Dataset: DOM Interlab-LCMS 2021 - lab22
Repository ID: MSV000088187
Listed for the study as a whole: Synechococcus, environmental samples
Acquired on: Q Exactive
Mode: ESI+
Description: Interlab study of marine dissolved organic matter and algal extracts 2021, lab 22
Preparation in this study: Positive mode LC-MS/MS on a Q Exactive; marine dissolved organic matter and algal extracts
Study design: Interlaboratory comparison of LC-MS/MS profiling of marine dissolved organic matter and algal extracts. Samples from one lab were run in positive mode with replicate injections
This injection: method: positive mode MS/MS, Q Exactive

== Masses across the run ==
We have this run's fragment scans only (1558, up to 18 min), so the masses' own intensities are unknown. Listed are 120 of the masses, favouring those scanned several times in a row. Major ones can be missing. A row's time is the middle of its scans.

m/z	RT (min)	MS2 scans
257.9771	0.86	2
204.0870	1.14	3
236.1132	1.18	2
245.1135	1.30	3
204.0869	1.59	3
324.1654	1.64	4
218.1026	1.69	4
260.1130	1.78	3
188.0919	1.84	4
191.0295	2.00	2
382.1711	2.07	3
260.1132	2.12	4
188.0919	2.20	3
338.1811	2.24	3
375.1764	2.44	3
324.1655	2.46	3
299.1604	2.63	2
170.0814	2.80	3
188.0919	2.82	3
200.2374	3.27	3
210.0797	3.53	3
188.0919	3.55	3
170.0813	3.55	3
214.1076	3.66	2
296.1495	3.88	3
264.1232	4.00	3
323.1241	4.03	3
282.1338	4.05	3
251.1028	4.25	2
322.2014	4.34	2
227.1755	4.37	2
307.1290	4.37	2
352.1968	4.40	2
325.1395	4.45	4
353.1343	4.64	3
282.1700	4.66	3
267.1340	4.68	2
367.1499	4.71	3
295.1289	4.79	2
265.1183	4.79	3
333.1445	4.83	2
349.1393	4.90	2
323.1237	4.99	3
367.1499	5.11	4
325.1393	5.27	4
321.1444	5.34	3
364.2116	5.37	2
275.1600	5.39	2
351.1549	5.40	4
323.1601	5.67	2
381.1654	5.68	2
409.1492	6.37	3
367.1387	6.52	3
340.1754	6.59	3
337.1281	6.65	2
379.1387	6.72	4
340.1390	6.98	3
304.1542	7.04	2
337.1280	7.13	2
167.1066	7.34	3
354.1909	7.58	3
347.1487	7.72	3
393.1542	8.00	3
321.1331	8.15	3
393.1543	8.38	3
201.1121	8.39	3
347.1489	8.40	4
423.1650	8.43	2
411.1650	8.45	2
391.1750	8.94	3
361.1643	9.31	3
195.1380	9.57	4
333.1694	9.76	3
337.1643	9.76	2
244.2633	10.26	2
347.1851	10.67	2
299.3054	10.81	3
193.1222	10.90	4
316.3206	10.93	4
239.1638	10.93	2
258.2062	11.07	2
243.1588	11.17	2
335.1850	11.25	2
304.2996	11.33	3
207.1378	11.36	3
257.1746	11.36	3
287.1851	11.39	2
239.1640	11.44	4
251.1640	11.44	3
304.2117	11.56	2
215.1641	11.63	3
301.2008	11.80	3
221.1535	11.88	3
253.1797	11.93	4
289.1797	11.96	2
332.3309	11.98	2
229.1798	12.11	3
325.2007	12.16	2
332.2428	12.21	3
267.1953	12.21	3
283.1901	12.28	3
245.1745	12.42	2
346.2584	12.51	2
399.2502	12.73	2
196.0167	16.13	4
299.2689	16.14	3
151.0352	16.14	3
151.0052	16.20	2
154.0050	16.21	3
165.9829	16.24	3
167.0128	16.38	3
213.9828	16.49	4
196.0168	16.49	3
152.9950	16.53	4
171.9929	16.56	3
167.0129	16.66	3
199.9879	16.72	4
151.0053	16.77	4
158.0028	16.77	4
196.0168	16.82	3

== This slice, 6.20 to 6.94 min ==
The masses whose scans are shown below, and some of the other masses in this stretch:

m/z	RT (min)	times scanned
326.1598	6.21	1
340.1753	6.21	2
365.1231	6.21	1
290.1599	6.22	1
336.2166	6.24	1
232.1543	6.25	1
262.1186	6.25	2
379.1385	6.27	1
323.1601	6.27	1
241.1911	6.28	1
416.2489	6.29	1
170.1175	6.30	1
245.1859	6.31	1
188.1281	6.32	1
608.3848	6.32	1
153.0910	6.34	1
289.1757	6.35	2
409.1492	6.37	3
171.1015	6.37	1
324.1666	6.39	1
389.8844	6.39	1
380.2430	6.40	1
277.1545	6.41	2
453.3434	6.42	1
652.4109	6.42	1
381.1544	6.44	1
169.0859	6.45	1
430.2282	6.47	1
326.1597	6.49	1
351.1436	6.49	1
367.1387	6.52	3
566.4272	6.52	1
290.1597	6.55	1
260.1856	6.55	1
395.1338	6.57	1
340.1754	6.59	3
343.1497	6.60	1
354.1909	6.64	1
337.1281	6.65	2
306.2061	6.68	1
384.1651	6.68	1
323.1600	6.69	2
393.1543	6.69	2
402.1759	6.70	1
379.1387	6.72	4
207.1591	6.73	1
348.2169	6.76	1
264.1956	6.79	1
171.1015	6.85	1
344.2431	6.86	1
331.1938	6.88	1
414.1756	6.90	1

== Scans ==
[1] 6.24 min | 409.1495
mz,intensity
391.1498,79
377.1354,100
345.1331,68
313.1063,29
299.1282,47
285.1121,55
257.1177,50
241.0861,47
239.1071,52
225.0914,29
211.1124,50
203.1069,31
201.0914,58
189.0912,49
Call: Ion formula probably C20H25O9+. Confidence 0.87.
Peak formulas, by exact mass: 345.1331 = C19H21O6+ | 313.1063 = C18H17O5+ | 299.1282 = C18H19O4+ | 285.1121 = C17H17O4+ | 257.1177 = C16H17O3+ | 241.0861 = C15H13O3+ | 239.1071 = C16H15O2+ | 225.0914 = C15H13O2+ | 211.1124 = C15H15O+ | 203.1069 = C13H15O2+ | 201.0914 = C13H13O2+ | 189.0912 = C12H13O2+

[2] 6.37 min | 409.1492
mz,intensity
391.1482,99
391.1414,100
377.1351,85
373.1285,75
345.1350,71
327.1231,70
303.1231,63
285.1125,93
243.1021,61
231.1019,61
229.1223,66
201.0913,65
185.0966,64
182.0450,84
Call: Ion formula probably C20H25O9+. Confidence 0.88.
Peak formulas, by exact mass: 373.1285 = C20H21O7+ | 327.1231 = C19H19O5+ | 303.1231 = C17H19O5+ | 285.1125 = C17H17O4+ | 243.1021 = C15H15O3+ | 231.1019 = C14H15O3+ | 229.1223 = C15H17O2+ | 201.0913 = C13H13O2+ | 185.0966 = C13H13O+

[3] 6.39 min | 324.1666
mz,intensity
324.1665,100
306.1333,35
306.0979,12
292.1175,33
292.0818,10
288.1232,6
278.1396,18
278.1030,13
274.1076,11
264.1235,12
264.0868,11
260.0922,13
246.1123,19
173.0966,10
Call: Reads as metal adduct ion. Confidence 0.64.

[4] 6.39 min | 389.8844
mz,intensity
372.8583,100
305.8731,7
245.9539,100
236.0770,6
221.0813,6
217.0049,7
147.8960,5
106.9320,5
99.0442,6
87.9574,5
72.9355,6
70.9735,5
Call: Reads as inorganic or metal-containing ion. Confidence 0.65.

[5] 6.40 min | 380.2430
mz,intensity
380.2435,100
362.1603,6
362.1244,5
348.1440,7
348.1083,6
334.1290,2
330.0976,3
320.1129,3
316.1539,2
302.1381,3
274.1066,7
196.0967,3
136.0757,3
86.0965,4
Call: Fragments with one fitting formula: 136.0757 C8H10NO+, 86.0965 C5H12N+. Formula: undetermined. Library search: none.

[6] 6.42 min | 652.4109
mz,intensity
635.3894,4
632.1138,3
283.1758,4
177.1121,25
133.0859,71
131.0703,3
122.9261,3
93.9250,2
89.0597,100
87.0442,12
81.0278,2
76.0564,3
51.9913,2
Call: Tentative: HO-PEG14-OH (C28H58O15, [M+NH4]+), OCCOCCOCCOCCOCCOCCOCCOCCOCCOCCOCCOCCOCCOCCO, or a close isomer.
Peak formulas, by exact mass: 177.1121 = C8H17O4+ | 133.0859 = C6H13O3+ | 131.0703 = C6H11O3+ | 89.0597 = C4H9O2+ | 87.0442 = C4H7O2+

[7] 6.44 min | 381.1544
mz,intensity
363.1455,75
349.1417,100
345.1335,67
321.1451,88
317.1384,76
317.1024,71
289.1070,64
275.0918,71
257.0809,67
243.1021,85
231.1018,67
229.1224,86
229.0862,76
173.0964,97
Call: C19H25O8+; most likely C19H24O8 as [M+H]+. No structure assigned. Confidence 0.94.
Peak formulas, by exact mass: 345.1335 = C19H21O6+ | 317.1384 = C18H21O5+ | 317.1024 = C17H17O6+ | 289.1070 = C16H17O5+ | 275.0918 = C15H15O5+ | 243.1021 = C15H15O3+ | 231.1018 = C14H15O3+ | 229.1224 = C15H17O2+ | 229.0862 = C14H13O3+ | 173.0964 = C12H13O+

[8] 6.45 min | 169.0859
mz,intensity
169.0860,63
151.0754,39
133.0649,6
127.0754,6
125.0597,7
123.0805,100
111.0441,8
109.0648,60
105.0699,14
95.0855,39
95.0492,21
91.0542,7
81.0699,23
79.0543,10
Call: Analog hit: Terrein | CCCC1CC(=O)C(=O)C1=O | [M+H]+ | delta +14.0157 | +CH2. That gives C9H12O3 ([M+H]+). Treat the relationship as a lead only.
Peak formulas, by exact mass: 169.0860 = precursor | 151.0754 = C9H11O2+ | 133.0649 = C9H9O+ | 127.0754 = C7H11O2+ | 125.0597 = C7H9O2+ | 123.0805 = C8H11O+ | 111.0441 = C6H7O2+ | 109.0648 = C7H9O+ | 105.0699 = C8H9+ | 95.0855 = C7H11+ | 95.0492 = C6H7O+ | 91.0542 = C7H7+ | 81.0699 = C6H9+ | 79.0543 = C6H7+

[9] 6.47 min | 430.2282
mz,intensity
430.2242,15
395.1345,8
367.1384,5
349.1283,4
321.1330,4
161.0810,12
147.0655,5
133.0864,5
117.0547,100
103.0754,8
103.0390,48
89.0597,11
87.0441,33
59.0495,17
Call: C17H36NO11+; most likely C17H32O11 as [M+NH4]+. No structure assigned. Confidence 0.96. Likely class: Carboxylic acids and derivatives.
Peak formulas, by exact mass: 430.2242 = precursor | 161.0810 = C7H13O4+ | 147.0655 = C6H11O4+ | 133.0864 = C6H13O3+ | 117.0547 = C5H9O3+ | 103.0754 = C5H11O2+ | 103.0390 = C4H7O3+ | 89.0597 = C4H9O2+ | 87.0441 = C4H7O2+ | 59.0495 = C3H7O+
Ranked candidates for C17H32O11 [M+NH4]+: COC(=O)COCCOCCOCCOCCOCCOCCOCC(=O)O (44%) | other (56%)

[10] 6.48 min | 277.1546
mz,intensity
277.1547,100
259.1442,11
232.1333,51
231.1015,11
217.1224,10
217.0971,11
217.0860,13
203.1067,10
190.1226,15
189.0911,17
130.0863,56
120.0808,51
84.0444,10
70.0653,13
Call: C15H21N2O3+; most likely C15H20N2O3 as [M+H]+. No structure assigned. Confidence 0.90. Likely class: Carboxylic acids and derivatives.
Peak formulas, by exact mass: 277.1547 = precursor | 259.1442 = C15H19N2O2+ | 232.1333 = C14H18NO2+ | 231.1015 = C14H15O3+ | 217.1224 = C14H17O2+ | 217.0971 = C12H13N2O2+ | 217.0860 = C13H13O3+ | 203.1067 = C13H15O2+ | 190.1226 = C12H16NO+ | 189.0911 = C12H13O2+ | 130.0863 = C6H12NO2+ | 120.0808 = C8H10N+ | 84.0444 = C4H6NO+ | 70.0653 = C4H8N+

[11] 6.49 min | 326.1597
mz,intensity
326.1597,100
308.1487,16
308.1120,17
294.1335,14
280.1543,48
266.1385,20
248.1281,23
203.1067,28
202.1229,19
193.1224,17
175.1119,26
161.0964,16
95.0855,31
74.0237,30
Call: C16H24NO6+; most likely C16H23NO6 as [M+H]+. No structure assigned. Confidence 0.85. Likely class: Carboxylic acids and derivatives.
Peak formulas, by exact mass: 326.1597 = precursor | 308.1487 = C16H22NO5+ | 294.1335 = C15H20NO5+ | 280.1543 = C15H22NO4+ | 266.1385 = C14H20NO4+ | 248.1281 = C14H18NO3+ | 203.1067 = C13H15O2+ | 202.1229 = C13H16NO+ | 193.1224 = C12H17O2+ | 175.1119 = C12H15O+ | 161.0964 = C11H13O+ | 95.0855 = C7H11+ | 74.0237 = C2H4NO2+

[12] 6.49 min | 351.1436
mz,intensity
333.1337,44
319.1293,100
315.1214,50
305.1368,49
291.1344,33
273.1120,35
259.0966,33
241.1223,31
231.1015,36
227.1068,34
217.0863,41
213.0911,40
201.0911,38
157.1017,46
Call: C18H23O7+; most likely C18H22O7 as [M+H]+. No structure assigned. Confidence 0.93.
Peak formulas, by exact mass: 333.1337 = C18H21O6+ | 273.1120 = C16H17O4+ | 259.0966 = C15H15O4+ | 241.1223 = C16H17O2+ | 231.1015 = C14H15O3+ | 227.1068 = C15H15O2+ | 217.0863 = C13H13O3+ | 213.0911 = C14H13O2+ | 201.0911 = C13H13O2+ | 157.1017 = C12H13+

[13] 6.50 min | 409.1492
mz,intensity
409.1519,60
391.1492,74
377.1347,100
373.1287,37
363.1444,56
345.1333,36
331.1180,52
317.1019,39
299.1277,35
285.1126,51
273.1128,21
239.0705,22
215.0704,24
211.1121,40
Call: Ion formula probably C20H25O9+. Confidence 0.87.
Peak formulas, by exact mass: 409.1519 = precursor | 373.1287 = C20H21O7+ | 363.1444 = C19H23O7+ | 345.1333 = C19H21O6+ | 331.1180 = C18H19O6+ | 317.1019 = C17H17O6+ | 299.1277 = C18H19O4+ | 285.1126 = C17H17O4+ | 273.1128 = C16H17O4+ | 215.0704 = C13H11O3+ | 211.1121 = C15H15O+

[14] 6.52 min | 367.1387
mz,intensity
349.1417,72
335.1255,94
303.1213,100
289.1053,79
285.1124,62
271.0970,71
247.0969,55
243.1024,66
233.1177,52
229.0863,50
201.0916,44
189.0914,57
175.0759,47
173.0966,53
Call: Ion formula probably C18H23O8+. Confidence 0.89.
Peak formulas, by exact mass: 285.1124 = C17H17O4+ | 271.0970 = C16H15O4+ | 247.0969 = C14H15O4+ | 243.1024 = C15H15O3+ | 233.1177 = C14H17O3+ | 229.0863 = C14H13O3+ | 201.0916 = C13H13O2+ | 189.0914 = C12H13O2+ | 175.0759 = C11H11O2+ | 173.0966 = C12H13O+

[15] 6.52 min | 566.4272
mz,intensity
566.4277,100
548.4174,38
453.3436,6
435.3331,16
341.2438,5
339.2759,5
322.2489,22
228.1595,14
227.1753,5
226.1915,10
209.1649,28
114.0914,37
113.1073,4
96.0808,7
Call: Tentatively O=C1CCCCCNC(=O)CCCCCNC(=O)CCCCCNC(=O)CCCCCNC(=O)CCCCCN1 (C30H55N5O5, [M+H]+). Confidence 0.58.
Peak formulas, by exact mass: 566.4277 = precursor | 548.4174 = C30H54N5O4+ | 453.3436 = C24H45N4O4+ | 435.3331 = C24H43N4O3+ | 341.2438 = C18H33N2O4+ | 339.2759 = C18H35N4O2+ | 322.2489 = C18H32N3O2+ | 228.1595 = C12H22NO3+ | 227.1753 = C12H23N2O2+ | 226.1915 = C12H24N3O+ | 209.1649 = C12H21N2O+ | 114.0914 = C6H12NO+ | 113.1073 = C6H13N2+ | 96.0808 = C6H10N+
Ranked candidates for C30H55N5O5 [M+H]+: O=C1CCCCCNC(=O)CCCCCNC(=O)CCCCCNC(=O)CCCCCNC(=O)CCCCCN1 (58%) | other (42%)

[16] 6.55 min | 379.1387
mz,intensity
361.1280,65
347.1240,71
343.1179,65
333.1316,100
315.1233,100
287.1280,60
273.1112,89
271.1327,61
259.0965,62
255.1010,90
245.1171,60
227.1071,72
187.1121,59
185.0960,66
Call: C19H23O8+; most likely C19H22O8 as [M+H]+. No structure assigned. Confidence 0.81.
Peak formulas, by exact mass: 361.1280 = C19H21O7+ | 343.1179 = C19H19O6+ | 315.1233 = C18H19O5+ | 287.1280 = C17H19O4+ | 273.1112 = C16H17O4+ | 271.1327 = C17H19O3+ | 259.0965 = C15H15O4+ | 255.1010 = C16H15O3+ | 245.1171 = C15H17O3+ | 227.1071 = C15H15O2+ | 187.1121 = C13H15O+ | 185.0960 = C13H13O+

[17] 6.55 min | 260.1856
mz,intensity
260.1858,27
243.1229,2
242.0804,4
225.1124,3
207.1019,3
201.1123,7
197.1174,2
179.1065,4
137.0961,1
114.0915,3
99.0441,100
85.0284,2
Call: Composition C13H26NO4+; not identified further. Confidence 1.00.
Peak formulas, by exact mass: 260.1858 = precursor | 201.1123 = C10H17O4+ | 179.1065 = C11H15O2+ | 99.0441 = C5H7O2+
Ranked candidates for C13H26NO4 [M]+: [4-carboxy-3-(3-methylbutanoyloxy)butyl]-trimethylazanium, CC(C)CC(=O)OC(CC[N+](C)(C)C)CC(=O)O (8%) | (4-carboxy-3-pentanoyloxybutyl)-trimethylazanium, CCCCC(=O)OC(CC[N+](C)(C)C)CC(=O)O (5%) | other (87%)

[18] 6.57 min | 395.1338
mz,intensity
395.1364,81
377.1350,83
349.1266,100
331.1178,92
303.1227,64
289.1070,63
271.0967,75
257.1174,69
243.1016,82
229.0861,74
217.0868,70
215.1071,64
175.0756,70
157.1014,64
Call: C19H23O9+; most likely C19H22O9 as [M+H]+. No structure assigned. Confidence 0.92.
Peak formulas, by exact mass: 395.1364 = precursor | 331.1178 = C18H19O6+ | 303.1227 = C17H19O5+ | 289.1070 = C16H17O5+ | 271.0967 = C16H15O4+ | 257.1174 = C16H17O3+ | 243.1016 = C15H15O3+ | 229.0861 = C14H13O3+ | 217.0868 = C13H13O3+ | 215.1071 = C14H15O2+ | 175.0756 = C11H11O2+ | 157.1014 = C12H13+

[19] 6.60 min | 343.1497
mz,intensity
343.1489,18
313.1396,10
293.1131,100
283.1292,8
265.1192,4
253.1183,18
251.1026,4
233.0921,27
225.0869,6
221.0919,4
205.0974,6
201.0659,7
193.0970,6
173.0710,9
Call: C15H23N2O7+; most likely C15H22N2O7 as [M+H]+. No structure assigned. Confidence 0.98.
Peak formulas, by exact mass: 343.1489 = precursor | 313.1396 = C14H21N2O6+ | 293.1131 = C14H17N2O5+ | 283.1292 = C13H19N2O5+ | 265.1192 = C13H17N2O4+ | 253.1183 = C12H17N2O4+ | 233.0921 = C12H13N2O3+ | 225.0869 = C10H13N2O4+ | 221.0919 = C11H13N2O3+ | 205.0974 = C11H13N2O2+ | 193.0970 = C10H13N2O2+ | 173.0710 = C10H9N2O+

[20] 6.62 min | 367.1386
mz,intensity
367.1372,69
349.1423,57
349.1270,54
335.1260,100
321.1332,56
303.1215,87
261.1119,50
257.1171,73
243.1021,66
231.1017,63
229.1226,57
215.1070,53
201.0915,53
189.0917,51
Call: C18H23O8+; most likely C18H22O8 as [M+H]+. No structure assigned. Confidence 0.90.
Peak formulas, by exact mass: 367.1372 = precursor | 349.1270 = C18H21O7+ | 321.1332 = C17H21O6+ | 261.1119 = C15H17O4+ | 257.1171 = C16H17O3+ | 243.1021 = C15H15O3+ | 231.1017 = C14H15O3+ | 229.1226 = C15H17O2+ | 215.1070 = C14H15O2+ | 201.0915 = C13H13O2+ | 189.0917 = C12H13O2+

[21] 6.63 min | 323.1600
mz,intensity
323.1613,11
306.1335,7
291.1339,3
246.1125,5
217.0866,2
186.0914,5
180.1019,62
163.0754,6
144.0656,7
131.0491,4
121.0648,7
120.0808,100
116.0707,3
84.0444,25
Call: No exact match. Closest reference: 3-amino-4-((1-methoxy-1-oxo-3-phenylpropan-2-yl)amino)-2-oxobutanoic acid pentanoyl chloride, CCCCC(=O)NC(CNC(Cc1ccccc1)C(=O)OC)C(=O)C(=O)O ([M+H]+ 379.1864), shifted by -56.0262 (-C3H4O). So [M+H]+ of C16H22N2O5. The formula is firmer than the structure.
Peak formulas, by exact mass: 323.1613 = precursor | 180.1019 = C10H14NO2+ | 163.0754 = C10H11O2+ | 144.0656 = C6H10NO3+ | 131.0491 = C9H7O+ | 121.0648 = C8H9O+ | 120.0808 = C8H10N+ | 116.0707 = C5H10NO2+

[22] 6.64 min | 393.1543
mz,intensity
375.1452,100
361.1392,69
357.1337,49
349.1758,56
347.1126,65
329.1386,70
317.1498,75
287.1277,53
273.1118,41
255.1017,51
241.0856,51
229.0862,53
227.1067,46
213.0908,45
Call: C20H25O8+; most likely C20H24O8 as [M+H]+. No structure assigned. Confidence 0.92.
Peak formulas, by exact mass: 375.1452 = C20H23O7+ | 357.1337 = C20H21O6+ | 347.1126 = C18H19O7+ | 329.1386 = C19H21O5+ | 287.1277 = C17H19O4+ | 273.1118 = C16H17O4+ | 255.1017 = C16H15O3+ | 241.0856 = C15H13O3+ | 229.0862 = C14H13O3+ | 227.1067 = C15H15O2+ | 213.0908 = C14H13O2+
Ranked candidates for C20H24O8 [M+H]+: CC1C(=O)OC2C(O)C34C5CC(C(C)(C)C)C36C=COC6OC4(C(=O)O5)C12O (7%) | CC1C(=O)OC2CC34C5CC(C(C)(C)C)C36CC(=O)OC6OC4(C(=O)O5)C21O (6%) | CC1C(=O)OC2C1C13OC4OC(=O)CC45C(C(C)(C)C)CC(OC1=O)C35C2O (5%) | CC1C(=O)OC2CC34C5CC(C(C)(C)C)C36C(OC(=O)C6O)OC4(C(=O)O5)C21 (4%) | other (78%)

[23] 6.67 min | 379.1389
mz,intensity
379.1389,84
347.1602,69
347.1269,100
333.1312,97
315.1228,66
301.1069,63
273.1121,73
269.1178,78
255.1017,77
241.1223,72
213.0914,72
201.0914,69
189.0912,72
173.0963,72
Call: Ion formula probably C19H23O8+. Confidence 0.84.
Peak formulas, by exact mass: 379.1389 = precursor | 315.1228 = C18H19O5+ | 301.1069 = C17H17O5+ | 273.1121 = C16H17O4+ | 269.1178 = C17H17O3+ | 255.1017 = C16H15O3+ | 241.1223 = C16H17O2+ | 213.0914 = C14H13O2+ | 201.0914 = C13H13O2+ | 189.0912 = C12H13O2+ | 173.0963 = C12H13O+

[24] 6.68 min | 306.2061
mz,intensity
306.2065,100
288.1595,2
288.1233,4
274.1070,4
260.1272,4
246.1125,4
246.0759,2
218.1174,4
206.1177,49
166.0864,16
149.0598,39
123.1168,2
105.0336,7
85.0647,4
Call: C18H28NO3+; most likely C18H27NO3 as [M+H]+. No structure assigned. Confidence 0.94.
Peak formulas, by exact mass: 306.2065 = precursor | 218.1174 = C13H16NO2+ | 206.1177 = C12H16NO2+ | 166.0864 = C9H12NO2+ | 149.0598 = C9H9O2+ | 123.1168 = C9H15+ | 105.0336 = C7H5O+ | 85.0647 = C5H9O+
Ranked candidates for C18H27NO3 [M+H]+: CC1(C)CC(O)CC(C)(C)N1CCOC(=O)c1ccccc1 (in silico) (13%) | other (87%)

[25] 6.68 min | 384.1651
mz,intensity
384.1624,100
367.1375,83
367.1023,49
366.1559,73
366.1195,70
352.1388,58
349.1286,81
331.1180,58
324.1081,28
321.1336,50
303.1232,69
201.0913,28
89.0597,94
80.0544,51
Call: Composition C18H26NO8+; not identified further. Confidence 0.98.
Peak formulas, by exact mass: 384.1624 = precursor | 367.1375 = C18H23O8+ | 366.1559 = C18H24NO7+ | 352.1388 = C17H22NO7+ | 349.1286 = C18H21O7+ | 331.1180 = C18H19O6+ | 324.1081 = C15H18NO7+ | 321.1336 = C17H21O6+ | 303.1232 = C17H19O5+ | 201.0913 = C13H13O2+ | 89.0597 = C4H9O2+

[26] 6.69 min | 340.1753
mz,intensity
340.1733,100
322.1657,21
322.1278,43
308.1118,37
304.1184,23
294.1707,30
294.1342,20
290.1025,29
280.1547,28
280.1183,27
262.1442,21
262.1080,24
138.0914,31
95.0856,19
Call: Neutral losses: H2O to 322.1657, CH2O2 to 294.1707, C2H6O to 294.1342, C2H4O2 to 280.1547. Fragments with one fitting formula: 138.0914 C8H12NO+, 95.0856 C7H11+. Formula: undetermined. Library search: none.

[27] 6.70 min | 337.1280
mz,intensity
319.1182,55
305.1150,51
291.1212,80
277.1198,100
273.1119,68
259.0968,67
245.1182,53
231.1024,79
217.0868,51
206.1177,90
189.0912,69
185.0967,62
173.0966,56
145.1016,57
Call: C17H21O7+; most likely C17H20O7 as [M+H]+. No structure assigned. Confidence 0.81.
Peak formulas, by exact mass: 319.1182 = C17H19O6+ | 273.1119 = C16H17O4+ | 259.0968 = C15H15O4+ | 245.1182 = C15H17O3+ | 231.1024 = C14H15O3+ | 217.0868 = C13H13O3+ | 189.0912 = C12H13O2+ | 185.0967 = C13H13O+ | 173.0966 = C12H13O+ | 145.1016 = C11H13+

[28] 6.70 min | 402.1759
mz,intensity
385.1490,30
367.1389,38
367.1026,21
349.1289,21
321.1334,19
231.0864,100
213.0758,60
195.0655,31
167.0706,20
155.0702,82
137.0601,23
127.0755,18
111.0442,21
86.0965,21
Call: Composition C18H28NO9+; not identified further. Confidence 1.00.
Peak formulas, by exact mass: 385.1490 = C18H25O9+ | 367.1389 = C18H23O8+ | 349.1289 = C18H21O7+ | 321.1334 = C17H21O6+ | 231.0864 = C10H15O6+ | 213.0758 = C10H13O5+ | 195.0655 = C10H11O4+ | 167.0706 = C9H11O3+ | 155.0702 = C8H11O3+ | 137.0601 = C8H9O2+ | 127.0755 = C7H11O2+ | 111.0442 = C6H7O2+

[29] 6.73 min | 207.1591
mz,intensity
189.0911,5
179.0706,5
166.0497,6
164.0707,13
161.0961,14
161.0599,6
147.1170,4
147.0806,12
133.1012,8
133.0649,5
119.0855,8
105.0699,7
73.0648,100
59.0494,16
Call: C10H23O4+; most likely C10H22O4 as [M+H]+. No structure assigned. Confidence 0.72. Likely class: Organooxygen compounds.
Peak formulas, by exact mass: 119.0855 = C9H11+ | 105.0699 = C8H9+ | 73.0648 = C4H9O+ | 59.0494 = C3H7O+
Ranked candidates for C10H22O4 [M+H]+: COCC(C)OCC(C)OCC(C)O (19%) | other (81%)

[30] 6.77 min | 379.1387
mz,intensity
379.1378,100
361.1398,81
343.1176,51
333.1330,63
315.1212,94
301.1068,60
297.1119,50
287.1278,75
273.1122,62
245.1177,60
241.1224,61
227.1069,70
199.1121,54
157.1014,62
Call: Composition C19H23O8+; not identified further. Confidence 1.00.
Peak formulas, by exact mass: 379.1378 = precursor | 343.1176 = C19H19O6+ | 333.1330 = C18H21O6+ | 301.1068 = C17H17O5+ | 297.1119 = C18H17O4+ | 287.1278 = C17H19O4+ | 273.1122 = C16H17O4+ | 245.1177 = C15H17O3+ | 241.1224 = C16H17O2+ | 227.1069 = C15H15O2+ | 199.1121 = C14H15O+ | 157.1014 = C12H13+

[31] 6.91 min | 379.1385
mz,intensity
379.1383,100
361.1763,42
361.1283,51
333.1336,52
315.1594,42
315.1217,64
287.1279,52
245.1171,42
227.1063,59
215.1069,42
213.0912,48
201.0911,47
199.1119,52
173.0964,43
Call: Composition C19H23O8+; not identified further. Confidence 1.00.
Peak formulas, by exact mass: 379.1383 = precursor | 361.1283 = C19H21O7+ | 333.1336 = C18H21O6+ | 315.1217 = C18H19O5+ | 287.1279 = C17H19O4+ | 245.1171 = C15H17O3+ | 227.1063 = C15H15O2+ | 215.1069 = C14H15O2+ | 213.0912 = C14H13O2+ | 201.0911 = C13H13O2+ | 199.1119 = C14H15O+ | 173.0964 = C12H13O+

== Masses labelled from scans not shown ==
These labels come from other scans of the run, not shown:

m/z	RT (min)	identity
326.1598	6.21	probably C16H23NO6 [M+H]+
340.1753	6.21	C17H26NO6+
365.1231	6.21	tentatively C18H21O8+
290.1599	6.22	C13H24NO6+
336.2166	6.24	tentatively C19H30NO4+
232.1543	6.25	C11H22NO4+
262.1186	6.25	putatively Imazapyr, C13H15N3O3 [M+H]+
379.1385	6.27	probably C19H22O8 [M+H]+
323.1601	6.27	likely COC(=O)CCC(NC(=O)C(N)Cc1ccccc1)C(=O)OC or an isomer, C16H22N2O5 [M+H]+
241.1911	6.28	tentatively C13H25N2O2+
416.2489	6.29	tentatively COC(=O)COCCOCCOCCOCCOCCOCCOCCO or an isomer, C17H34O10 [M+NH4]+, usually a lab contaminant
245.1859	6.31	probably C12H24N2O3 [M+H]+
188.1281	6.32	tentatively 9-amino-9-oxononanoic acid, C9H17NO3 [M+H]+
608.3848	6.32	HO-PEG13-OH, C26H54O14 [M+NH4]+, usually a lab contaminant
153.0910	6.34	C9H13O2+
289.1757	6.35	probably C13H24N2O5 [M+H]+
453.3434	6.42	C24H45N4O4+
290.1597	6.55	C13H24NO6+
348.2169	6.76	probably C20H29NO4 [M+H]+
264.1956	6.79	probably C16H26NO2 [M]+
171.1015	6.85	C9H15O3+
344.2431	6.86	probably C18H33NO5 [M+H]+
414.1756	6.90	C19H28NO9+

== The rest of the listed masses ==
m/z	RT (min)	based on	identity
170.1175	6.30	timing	probably [M+H-H2O]+ of the molecule that gives 188.1281 (tentatively 9-amino-9-oxononanoic acid)
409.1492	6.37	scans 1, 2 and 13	tentatively C20H25O9+
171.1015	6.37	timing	probably [M+H-NH3]+ of the molecule that gives 188.1281 (tentatively 9-amino-9-oxononanoic acid)
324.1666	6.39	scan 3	probably a metal adduct ion
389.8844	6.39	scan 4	probably an inorganic or metal-containing ion
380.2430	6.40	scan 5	no label
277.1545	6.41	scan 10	probably C15H20N2O3 [M+H]+
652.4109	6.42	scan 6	tentatively HO-PEG14-OH or an isomer, C28H58O15 [M+NH4]+, usually a lab contaminant
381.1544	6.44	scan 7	probably C19H24O8 [M+H]+
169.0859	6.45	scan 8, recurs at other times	probably C9H12O3 [M+H]+ (perhaps background, or a peak's tail)
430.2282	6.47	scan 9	probably C17H32O11 [M+NH4]+
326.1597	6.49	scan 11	probably C16H23NO6 [M+H]+
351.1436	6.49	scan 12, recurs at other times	probably C18H22O7 [M+H]+ (perhaps background, or a peak's tail)
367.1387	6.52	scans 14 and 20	probably C18H22O8 [M+H]+
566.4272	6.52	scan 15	tentatively O=C1CCCCCNC(=O)CCCCCNC(=O)CCCCCNC(=O)CCCCCNC(=O)CCCCCN1, C30H55N5O5 [M+H]+, usually a lab contaminant
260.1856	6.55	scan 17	C13H26NO4+
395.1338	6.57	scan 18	probably C19H22O9 [M+H]+
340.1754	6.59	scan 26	no label
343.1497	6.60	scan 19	probably C15H22N2O7 [M+H]+
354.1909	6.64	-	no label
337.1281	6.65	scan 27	probably C17H20O7 [M+H]+
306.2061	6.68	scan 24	probably C18H27NO3 [M+H]+
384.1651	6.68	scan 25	C18H26NO8+
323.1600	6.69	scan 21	probably C16H22N2O5 [M+H]+
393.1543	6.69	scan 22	probably C20H24O8 [M+H]+
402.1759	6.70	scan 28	C18H28NO9+
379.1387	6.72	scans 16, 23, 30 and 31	probably C19H22O8 [M+H]+
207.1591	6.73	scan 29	probably C10H22O4 [M+H]+
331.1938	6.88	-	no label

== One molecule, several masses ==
- At 6.32 min, 3 masses probably come from one molecule, tentatively 9-amino-9-oxononanoic acid (C9H17NO3): 188.1281 [M+H]+, 170.1175 [M+H-H2O]+ and 171.1015 [M+H-NH3]+.